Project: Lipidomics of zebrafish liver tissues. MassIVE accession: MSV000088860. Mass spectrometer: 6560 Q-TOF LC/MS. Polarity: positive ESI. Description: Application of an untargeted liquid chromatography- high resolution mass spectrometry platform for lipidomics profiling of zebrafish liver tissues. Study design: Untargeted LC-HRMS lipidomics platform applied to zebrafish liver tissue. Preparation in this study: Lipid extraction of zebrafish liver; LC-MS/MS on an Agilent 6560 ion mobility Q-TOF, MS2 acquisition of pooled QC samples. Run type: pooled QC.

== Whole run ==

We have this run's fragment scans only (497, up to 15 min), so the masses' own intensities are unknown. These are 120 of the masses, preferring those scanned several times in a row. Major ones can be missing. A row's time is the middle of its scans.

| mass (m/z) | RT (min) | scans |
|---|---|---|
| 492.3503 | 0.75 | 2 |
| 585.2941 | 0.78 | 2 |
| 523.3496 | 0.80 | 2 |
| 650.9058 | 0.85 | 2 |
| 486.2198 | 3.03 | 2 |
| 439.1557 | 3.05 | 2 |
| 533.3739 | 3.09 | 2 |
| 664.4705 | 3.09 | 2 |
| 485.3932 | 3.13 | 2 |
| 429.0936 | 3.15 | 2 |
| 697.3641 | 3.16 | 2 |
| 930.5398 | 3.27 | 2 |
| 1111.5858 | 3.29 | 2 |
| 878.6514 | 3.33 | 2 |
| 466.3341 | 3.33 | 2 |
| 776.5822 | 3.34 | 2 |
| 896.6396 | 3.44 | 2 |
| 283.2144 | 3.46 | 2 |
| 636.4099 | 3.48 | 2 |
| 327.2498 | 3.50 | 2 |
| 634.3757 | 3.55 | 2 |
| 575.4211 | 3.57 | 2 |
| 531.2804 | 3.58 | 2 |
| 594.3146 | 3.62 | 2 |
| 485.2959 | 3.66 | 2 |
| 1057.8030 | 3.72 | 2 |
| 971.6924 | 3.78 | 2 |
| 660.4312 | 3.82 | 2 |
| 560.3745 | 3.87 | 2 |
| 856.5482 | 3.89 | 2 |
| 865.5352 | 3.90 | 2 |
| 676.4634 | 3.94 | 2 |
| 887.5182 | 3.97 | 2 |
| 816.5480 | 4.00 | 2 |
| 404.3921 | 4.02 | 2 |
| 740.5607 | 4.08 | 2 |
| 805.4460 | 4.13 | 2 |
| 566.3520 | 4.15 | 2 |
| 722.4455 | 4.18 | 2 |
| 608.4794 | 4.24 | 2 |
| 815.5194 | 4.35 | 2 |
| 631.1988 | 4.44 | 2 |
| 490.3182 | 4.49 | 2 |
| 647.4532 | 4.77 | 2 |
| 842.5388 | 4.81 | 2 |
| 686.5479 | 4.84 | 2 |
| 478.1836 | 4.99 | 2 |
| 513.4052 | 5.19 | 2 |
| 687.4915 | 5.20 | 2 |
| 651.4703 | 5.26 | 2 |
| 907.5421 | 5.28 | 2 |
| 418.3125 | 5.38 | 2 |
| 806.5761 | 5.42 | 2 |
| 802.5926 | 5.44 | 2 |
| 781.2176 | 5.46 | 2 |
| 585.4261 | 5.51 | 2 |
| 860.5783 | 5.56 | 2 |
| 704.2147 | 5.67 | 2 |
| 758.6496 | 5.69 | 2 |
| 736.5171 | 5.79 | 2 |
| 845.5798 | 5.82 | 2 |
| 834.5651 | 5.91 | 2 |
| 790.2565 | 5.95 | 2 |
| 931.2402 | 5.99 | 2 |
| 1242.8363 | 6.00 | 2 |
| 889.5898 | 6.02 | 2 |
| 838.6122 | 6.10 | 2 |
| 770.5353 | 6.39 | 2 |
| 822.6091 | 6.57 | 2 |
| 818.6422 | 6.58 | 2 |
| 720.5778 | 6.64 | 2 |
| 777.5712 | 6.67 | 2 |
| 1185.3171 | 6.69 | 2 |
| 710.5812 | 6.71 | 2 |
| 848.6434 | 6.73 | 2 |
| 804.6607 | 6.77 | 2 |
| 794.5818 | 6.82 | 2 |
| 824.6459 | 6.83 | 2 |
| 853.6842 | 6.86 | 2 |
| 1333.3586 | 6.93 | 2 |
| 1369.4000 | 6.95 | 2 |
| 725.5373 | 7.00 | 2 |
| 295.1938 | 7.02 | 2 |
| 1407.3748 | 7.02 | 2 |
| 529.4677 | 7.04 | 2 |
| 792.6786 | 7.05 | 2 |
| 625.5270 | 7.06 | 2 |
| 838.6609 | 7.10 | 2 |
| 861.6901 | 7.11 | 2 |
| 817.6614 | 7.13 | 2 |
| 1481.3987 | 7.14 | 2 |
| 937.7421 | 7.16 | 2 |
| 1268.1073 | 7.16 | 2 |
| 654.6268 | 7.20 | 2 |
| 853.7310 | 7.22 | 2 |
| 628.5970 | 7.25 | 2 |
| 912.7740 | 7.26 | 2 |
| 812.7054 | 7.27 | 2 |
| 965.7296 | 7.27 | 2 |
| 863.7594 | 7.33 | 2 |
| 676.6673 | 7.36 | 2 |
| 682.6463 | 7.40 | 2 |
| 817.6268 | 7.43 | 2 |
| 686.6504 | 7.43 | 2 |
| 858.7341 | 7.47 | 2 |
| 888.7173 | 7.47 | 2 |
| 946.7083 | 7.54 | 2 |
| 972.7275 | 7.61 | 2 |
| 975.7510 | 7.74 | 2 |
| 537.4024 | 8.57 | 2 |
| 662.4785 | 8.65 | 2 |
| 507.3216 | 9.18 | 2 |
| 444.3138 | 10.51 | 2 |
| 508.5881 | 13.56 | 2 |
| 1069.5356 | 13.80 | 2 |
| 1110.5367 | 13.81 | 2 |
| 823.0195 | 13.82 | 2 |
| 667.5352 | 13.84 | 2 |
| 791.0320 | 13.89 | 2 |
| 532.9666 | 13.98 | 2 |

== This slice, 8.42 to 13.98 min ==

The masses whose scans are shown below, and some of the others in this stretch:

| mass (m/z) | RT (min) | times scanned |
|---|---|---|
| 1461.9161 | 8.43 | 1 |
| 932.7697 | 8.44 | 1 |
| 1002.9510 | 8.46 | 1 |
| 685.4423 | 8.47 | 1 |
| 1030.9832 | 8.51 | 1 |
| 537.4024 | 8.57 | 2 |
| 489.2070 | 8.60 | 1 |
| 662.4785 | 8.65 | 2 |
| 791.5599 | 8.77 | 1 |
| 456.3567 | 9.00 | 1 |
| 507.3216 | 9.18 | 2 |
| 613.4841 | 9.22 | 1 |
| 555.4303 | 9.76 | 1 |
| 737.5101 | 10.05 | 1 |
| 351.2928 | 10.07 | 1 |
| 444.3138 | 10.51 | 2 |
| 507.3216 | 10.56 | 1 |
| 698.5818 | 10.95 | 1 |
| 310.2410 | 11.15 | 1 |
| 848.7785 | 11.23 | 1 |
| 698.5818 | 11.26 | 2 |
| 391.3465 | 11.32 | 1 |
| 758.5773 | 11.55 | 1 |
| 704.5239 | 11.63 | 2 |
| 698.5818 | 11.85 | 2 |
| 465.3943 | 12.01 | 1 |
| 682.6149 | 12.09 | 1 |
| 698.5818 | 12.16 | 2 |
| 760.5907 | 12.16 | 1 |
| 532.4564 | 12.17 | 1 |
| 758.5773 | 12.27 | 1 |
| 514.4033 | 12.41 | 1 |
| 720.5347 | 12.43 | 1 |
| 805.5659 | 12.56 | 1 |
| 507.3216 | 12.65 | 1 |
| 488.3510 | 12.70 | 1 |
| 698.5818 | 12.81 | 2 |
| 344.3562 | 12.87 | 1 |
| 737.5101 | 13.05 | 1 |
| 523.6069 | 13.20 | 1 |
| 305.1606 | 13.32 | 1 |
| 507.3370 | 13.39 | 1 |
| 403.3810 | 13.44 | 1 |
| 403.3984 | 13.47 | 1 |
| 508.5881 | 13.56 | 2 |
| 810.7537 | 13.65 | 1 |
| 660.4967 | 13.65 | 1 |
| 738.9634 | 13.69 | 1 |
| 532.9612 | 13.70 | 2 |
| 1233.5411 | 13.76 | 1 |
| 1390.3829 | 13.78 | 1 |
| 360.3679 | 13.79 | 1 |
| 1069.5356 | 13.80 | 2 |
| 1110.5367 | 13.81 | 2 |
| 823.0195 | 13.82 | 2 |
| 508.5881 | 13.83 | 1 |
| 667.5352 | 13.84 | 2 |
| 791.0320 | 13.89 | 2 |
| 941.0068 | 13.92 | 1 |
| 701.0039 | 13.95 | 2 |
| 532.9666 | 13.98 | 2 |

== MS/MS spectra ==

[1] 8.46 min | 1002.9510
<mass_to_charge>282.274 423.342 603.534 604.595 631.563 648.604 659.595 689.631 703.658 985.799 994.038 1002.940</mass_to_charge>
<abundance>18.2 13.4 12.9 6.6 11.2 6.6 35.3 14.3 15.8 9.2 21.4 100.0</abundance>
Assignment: Ion formula probably C64H124NO6+.
Assigned peaks: 603.534 C39H71O4+ | 631.563 C41H75O4+ | 659.595 C43H79O4+ | 689.631 C44H83NO4+• | 703.658 C46H87O4+ | 1002.940 C64H124NO6+ (precursor)

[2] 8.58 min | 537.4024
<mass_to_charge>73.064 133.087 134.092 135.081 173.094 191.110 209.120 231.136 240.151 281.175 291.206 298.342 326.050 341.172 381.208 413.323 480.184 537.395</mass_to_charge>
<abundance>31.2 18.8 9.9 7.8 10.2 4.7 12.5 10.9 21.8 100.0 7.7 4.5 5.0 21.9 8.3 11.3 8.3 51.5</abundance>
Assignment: Low-mass fragments fit 135.081 C9H11O+, 133.087 C6H13O3+. No confident formula. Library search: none.

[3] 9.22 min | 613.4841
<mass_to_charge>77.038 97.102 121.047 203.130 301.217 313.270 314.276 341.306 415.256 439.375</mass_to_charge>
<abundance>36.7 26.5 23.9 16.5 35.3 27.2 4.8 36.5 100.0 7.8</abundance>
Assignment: Low-mass fragments fit 97.102 C7H13+, 77.038 C6H5+. No confident formula. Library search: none.

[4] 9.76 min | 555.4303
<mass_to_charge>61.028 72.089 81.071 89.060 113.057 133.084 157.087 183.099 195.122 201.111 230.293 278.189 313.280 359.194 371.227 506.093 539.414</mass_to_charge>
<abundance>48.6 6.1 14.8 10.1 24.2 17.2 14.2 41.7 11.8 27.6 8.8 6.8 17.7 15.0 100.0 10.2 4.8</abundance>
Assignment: Low-mass fragments fit 89.060 C4H9O2+, 61.028 C2H5O2+. No confident formula. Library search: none.

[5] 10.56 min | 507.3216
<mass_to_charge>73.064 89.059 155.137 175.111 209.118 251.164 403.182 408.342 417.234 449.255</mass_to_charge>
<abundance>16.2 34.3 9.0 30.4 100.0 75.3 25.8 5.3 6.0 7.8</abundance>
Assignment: Low-mass fragments fit 89.059 C4H9O2+. Ranked ion formulas (unconfirmed): C25H47O10+, score 0.44. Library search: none.

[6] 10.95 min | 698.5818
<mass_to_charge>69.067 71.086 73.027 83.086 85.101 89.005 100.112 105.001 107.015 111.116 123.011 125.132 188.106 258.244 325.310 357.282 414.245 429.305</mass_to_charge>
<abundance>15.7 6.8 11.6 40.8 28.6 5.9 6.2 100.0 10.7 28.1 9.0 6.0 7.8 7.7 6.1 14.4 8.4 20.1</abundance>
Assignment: Low-mass fragments fit 125.132 C9H17+, 111.116 C8H15+, 100.112 C6H14N+, 85.101 C6H13+, 83.086 C6H11+, 73.027 C3H5O2+, 71.086 C5H11+. No confident formula. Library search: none.

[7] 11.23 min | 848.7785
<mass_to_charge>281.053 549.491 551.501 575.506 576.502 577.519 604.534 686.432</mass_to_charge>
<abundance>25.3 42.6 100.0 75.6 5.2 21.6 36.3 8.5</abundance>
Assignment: triacylglycerol; TG 50:2; C53H98O6; [M+NH4]+.
Assigned peaks: 551.501 C35H67O4+ | 575.506 C37H67O4+ | 576.502 C36H66NO4+ | 577.519 C37H69O4+

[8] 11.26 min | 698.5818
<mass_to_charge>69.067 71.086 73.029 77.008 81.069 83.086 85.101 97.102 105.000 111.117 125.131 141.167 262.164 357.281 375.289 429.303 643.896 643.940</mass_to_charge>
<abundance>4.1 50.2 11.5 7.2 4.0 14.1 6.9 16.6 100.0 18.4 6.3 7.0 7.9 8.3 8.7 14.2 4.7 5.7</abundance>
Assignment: Low-mass fragments fit 111.117 C8H15+, 97.102 C7H13+, 85.101 C6H13+, 83.086 C6H11+, 73.029 C3H5O2+, 71.086 C5H11+. No confident formula. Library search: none.

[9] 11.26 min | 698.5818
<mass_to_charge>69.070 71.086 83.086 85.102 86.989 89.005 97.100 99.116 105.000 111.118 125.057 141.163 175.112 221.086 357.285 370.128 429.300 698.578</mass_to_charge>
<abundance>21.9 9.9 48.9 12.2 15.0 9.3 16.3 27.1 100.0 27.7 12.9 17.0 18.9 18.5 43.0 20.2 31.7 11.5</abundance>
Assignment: Low-mass fragments fit 141.163 C10H21+, 99.116 C7H15+, 97.100 C7H13+, 85.102 C6H13+, 83.086 C6H11+, 71.086 C5H11+, 69.070 C5H9+. No confident formula. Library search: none.

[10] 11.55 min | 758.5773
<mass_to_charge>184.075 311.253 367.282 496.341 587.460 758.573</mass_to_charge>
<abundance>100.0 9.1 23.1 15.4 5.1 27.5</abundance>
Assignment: Fragments are those of a phosphatidylcholine. Mass fits PC 34:2, C42H80NO8P, as [M+H]+.
Assigned peaks: 184.075 C12H10NO+ | 367.282 C22H39O4+ | 496.341 C24H51NO7P+ | 758.573 C42H81NO8P+ (precursor)

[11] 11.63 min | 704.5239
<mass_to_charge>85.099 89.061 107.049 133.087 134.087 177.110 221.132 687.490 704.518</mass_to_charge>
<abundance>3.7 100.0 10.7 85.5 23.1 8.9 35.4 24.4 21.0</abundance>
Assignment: The ion is C34H74NO13+. Class: Organooxygen compounds.
Assigned peaks: 107.049 C7H7O+ | 133.087 C6H13O3+ | 221.132 C17H17+ | 687.490 C34H71O13+ loss of NH3 | 704.518 C34H74NO13+ (precursor)

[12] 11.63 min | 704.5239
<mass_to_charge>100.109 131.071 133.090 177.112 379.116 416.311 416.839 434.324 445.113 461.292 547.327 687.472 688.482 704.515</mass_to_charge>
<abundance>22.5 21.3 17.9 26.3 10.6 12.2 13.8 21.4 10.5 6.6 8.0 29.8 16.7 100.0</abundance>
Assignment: The ion is C34H74NO13+. This scan alone may not settle the call.

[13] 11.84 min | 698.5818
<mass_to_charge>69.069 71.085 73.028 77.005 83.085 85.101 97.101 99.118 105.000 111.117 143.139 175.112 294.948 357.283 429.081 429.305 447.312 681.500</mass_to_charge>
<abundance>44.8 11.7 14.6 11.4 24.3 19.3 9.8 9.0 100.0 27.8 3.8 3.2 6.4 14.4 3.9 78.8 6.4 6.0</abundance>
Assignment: Low-mass fragments fit 111.117 C8H15+, 97.101 C7H13+, 85.101 C6H13+, 83.085 C6H11+, 73.028 C3H5O2+, 71.085 C5H11+, 69.069 C5H9+. No confident formula. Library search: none.

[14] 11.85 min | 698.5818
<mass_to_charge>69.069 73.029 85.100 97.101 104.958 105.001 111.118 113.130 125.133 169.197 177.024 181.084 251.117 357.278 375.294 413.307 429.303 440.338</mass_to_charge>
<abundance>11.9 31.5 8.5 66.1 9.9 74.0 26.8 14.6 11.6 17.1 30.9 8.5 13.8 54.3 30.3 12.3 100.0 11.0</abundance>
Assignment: Low-mass fragments fit 125.133 C9H17+, 111.118 C8H15+, 97.101 C7H13+, 73.029 C3H5O2+, 69.069 C5H9+. No confident formula. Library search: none.

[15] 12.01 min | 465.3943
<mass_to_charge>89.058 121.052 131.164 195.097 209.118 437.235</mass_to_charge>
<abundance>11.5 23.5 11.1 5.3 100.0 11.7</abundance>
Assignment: Ranked ion formulas (unconfirmed): C29H53O4+, score 0.10. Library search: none.

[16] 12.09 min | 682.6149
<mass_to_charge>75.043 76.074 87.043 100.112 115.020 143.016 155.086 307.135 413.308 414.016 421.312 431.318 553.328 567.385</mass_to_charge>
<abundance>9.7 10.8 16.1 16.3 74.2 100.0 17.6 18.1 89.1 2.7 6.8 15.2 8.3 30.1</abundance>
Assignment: Low-mass fragments fit 155.086 C12H11+, 100.112 C6H14N+, 87.043 C4H7O2+, 75.043 C3H7O2+. No confident formula. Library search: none.

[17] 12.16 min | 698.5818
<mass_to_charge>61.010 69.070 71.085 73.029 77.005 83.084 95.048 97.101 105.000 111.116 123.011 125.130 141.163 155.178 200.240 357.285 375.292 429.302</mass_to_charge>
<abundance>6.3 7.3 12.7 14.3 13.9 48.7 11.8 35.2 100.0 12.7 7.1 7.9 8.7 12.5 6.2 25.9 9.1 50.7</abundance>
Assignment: Low-mass fragments fit 155.178 C11H23+, 141.163 C10H21+, 111.116 C8H15+, 97.101 C7H13+, 83.084 C6H11+, 73.029 C3H5O2+, 71.085 C5H11+, 69.070 C5H9+. No confident formula. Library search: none.

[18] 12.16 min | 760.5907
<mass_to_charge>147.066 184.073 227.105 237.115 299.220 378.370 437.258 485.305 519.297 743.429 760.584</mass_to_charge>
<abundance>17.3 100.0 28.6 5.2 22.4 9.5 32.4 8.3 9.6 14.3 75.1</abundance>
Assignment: [M+H]+ of PC 34:1, C42H82NO8P (rule-based lipid annotation).
Assigned peaks: 147.066 C6H11O4+ | 184.073 C5H15NO4P+ | 227.105 C8H20O5P+ | 299.220 C17H31O4+ | 378.370 C25H48NO+ | 760.584 C42H83NO8P+ (precursor)

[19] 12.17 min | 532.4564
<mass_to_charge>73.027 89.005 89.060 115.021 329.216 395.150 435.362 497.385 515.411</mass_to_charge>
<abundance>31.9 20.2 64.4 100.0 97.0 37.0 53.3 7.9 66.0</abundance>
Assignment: Low-mass fragments fit 89.060 C4H9O2+, 73.027 C3H5O2+. No confident formula. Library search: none.

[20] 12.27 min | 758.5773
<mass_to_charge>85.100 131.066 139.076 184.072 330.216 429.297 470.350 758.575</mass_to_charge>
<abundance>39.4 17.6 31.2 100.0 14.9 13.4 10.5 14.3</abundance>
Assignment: Fragments are those of a phosphatidylcholine. Mass fits PC 34:2, C42H80NO8P, as [M+H]+. Sum composition; the individual chains are not resolved.
Assigned peaks: 85.100 C6H13+ | 139.076 C8H11O2+ | 184.072 C5H15NO4P+ | 429.297 C20H46O7P+ | 758.575 C42H81NO8P+ (precursor)

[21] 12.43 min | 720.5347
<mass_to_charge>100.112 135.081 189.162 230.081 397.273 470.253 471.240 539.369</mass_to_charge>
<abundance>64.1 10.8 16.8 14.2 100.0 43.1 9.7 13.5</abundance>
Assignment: Low-mass fragments fit 135.081 C9H11O+, 100.112 C6H14N+. No confident formula. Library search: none.

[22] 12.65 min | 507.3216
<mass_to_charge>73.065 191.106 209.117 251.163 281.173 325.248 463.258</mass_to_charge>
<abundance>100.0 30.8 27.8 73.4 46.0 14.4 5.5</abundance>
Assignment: Low-mass fragments fit 73.065 C4H9O+. Ranked ion formulas (unconfirmed): C26H43N4O6+, score 0.12. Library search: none.

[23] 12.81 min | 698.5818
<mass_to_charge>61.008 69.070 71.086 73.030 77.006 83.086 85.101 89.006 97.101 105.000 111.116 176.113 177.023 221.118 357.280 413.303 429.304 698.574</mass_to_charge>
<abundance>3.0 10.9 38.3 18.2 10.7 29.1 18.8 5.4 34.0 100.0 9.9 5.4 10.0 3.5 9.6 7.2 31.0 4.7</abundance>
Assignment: Low-mass fragments fit 111.116 C8H15+, 97.101 C7H13+, 85.101 C6H13+, 83.086 C6H11+, 71.086 C5H11+, 69.070 C5H9+. Ranked ion formulas (unconfirmed): C41H80NO5S+, score 0.09. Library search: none.

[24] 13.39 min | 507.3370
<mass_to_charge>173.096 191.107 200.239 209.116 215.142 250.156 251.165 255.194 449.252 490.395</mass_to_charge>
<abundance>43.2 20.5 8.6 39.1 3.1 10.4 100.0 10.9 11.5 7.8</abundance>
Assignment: Ranked ion formulas (unconfirmed): C29H47O7+, score 0.45. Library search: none.

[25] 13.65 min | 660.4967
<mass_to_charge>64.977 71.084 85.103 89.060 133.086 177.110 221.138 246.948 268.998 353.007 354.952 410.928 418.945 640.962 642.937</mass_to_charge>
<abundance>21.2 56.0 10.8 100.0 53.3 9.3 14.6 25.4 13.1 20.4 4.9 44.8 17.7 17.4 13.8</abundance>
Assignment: Ion formula probably C32H70NO12+.

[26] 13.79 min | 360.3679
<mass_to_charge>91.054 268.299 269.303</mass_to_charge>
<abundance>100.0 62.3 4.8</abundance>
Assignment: Cetalkonium, CCCCCCCCCCCCCCCC[N+](C)(C)Cc1ccccc1 or a close isomer (C25H46N, [M]+).
Assigned peaks: 91.054 C7H7+ | 268.299 C18H38N+ loss of C7H8

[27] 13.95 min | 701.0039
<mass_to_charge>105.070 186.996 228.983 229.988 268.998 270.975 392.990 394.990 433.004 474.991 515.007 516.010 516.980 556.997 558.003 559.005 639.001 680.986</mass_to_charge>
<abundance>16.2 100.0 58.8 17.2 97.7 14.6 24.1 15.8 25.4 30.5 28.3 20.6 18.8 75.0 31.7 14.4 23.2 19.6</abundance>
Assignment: Low-mass fragments fit 105.070 C8H9+. No confident formula. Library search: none.

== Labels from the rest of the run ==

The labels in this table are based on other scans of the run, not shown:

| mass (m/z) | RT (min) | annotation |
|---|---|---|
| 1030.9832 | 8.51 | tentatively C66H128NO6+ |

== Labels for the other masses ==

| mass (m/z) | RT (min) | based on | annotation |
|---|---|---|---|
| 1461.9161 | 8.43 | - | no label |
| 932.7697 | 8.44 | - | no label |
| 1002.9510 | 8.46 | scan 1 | tentatively C64H124NO6+ |
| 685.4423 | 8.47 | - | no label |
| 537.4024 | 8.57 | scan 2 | no label |
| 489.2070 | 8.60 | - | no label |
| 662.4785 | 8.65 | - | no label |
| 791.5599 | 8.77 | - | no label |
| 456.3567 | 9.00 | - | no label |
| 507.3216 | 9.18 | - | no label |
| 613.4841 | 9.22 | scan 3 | no label |
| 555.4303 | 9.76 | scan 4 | no label |
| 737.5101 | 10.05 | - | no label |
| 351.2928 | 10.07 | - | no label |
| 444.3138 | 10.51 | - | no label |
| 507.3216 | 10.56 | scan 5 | no label |
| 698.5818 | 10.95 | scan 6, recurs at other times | no label (perhaps background, or a peak's tail) |
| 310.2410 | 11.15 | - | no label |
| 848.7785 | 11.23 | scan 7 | TG 50:2, C53H98O6 [M+NH4]+ |
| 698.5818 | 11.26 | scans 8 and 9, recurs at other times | no label (perhaps background, or a peak's tail) |
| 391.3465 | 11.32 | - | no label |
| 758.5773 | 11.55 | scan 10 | PC 34:2, C42H80NO8P [M+H]+ |
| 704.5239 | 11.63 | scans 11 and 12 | C34H74NO13+ |
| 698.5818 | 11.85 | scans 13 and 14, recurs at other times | no label (perhaps background, or a peak's tail) |
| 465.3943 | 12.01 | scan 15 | no label |
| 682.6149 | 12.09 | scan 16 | no label |
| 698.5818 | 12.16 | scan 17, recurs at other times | no label (perhaps background, or a peak's tail) |
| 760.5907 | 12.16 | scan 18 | PC 34:1, C42H82NO8P [M+H]+ |
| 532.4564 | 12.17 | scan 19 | no label |
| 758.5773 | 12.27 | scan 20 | PC 34:2, C42H80NO8P [M+H]+ |
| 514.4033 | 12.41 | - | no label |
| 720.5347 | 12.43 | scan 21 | no label |
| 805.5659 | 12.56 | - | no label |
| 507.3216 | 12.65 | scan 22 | no label |
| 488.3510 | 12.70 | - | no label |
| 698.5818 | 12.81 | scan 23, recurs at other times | no label (perhaps background, or a peak's tail) |
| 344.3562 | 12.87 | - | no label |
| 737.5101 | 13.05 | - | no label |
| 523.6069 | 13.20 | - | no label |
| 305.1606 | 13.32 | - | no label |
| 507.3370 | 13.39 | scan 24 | no label |
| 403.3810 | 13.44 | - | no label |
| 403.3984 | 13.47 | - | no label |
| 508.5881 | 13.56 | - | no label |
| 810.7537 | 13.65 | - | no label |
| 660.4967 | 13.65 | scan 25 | tentatively C32H70NO12+ |
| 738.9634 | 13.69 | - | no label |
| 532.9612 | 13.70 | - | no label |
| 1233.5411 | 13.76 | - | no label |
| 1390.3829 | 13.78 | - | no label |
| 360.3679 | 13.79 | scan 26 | Cetalkonium or an isomer, C25H46N [M]+, usually a lab contaminant |
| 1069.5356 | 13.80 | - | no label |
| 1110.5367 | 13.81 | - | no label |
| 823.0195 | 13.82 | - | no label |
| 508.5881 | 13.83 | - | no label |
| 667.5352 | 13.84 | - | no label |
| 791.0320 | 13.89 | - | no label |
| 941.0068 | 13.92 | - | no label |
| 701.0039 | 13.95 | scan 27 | no label |
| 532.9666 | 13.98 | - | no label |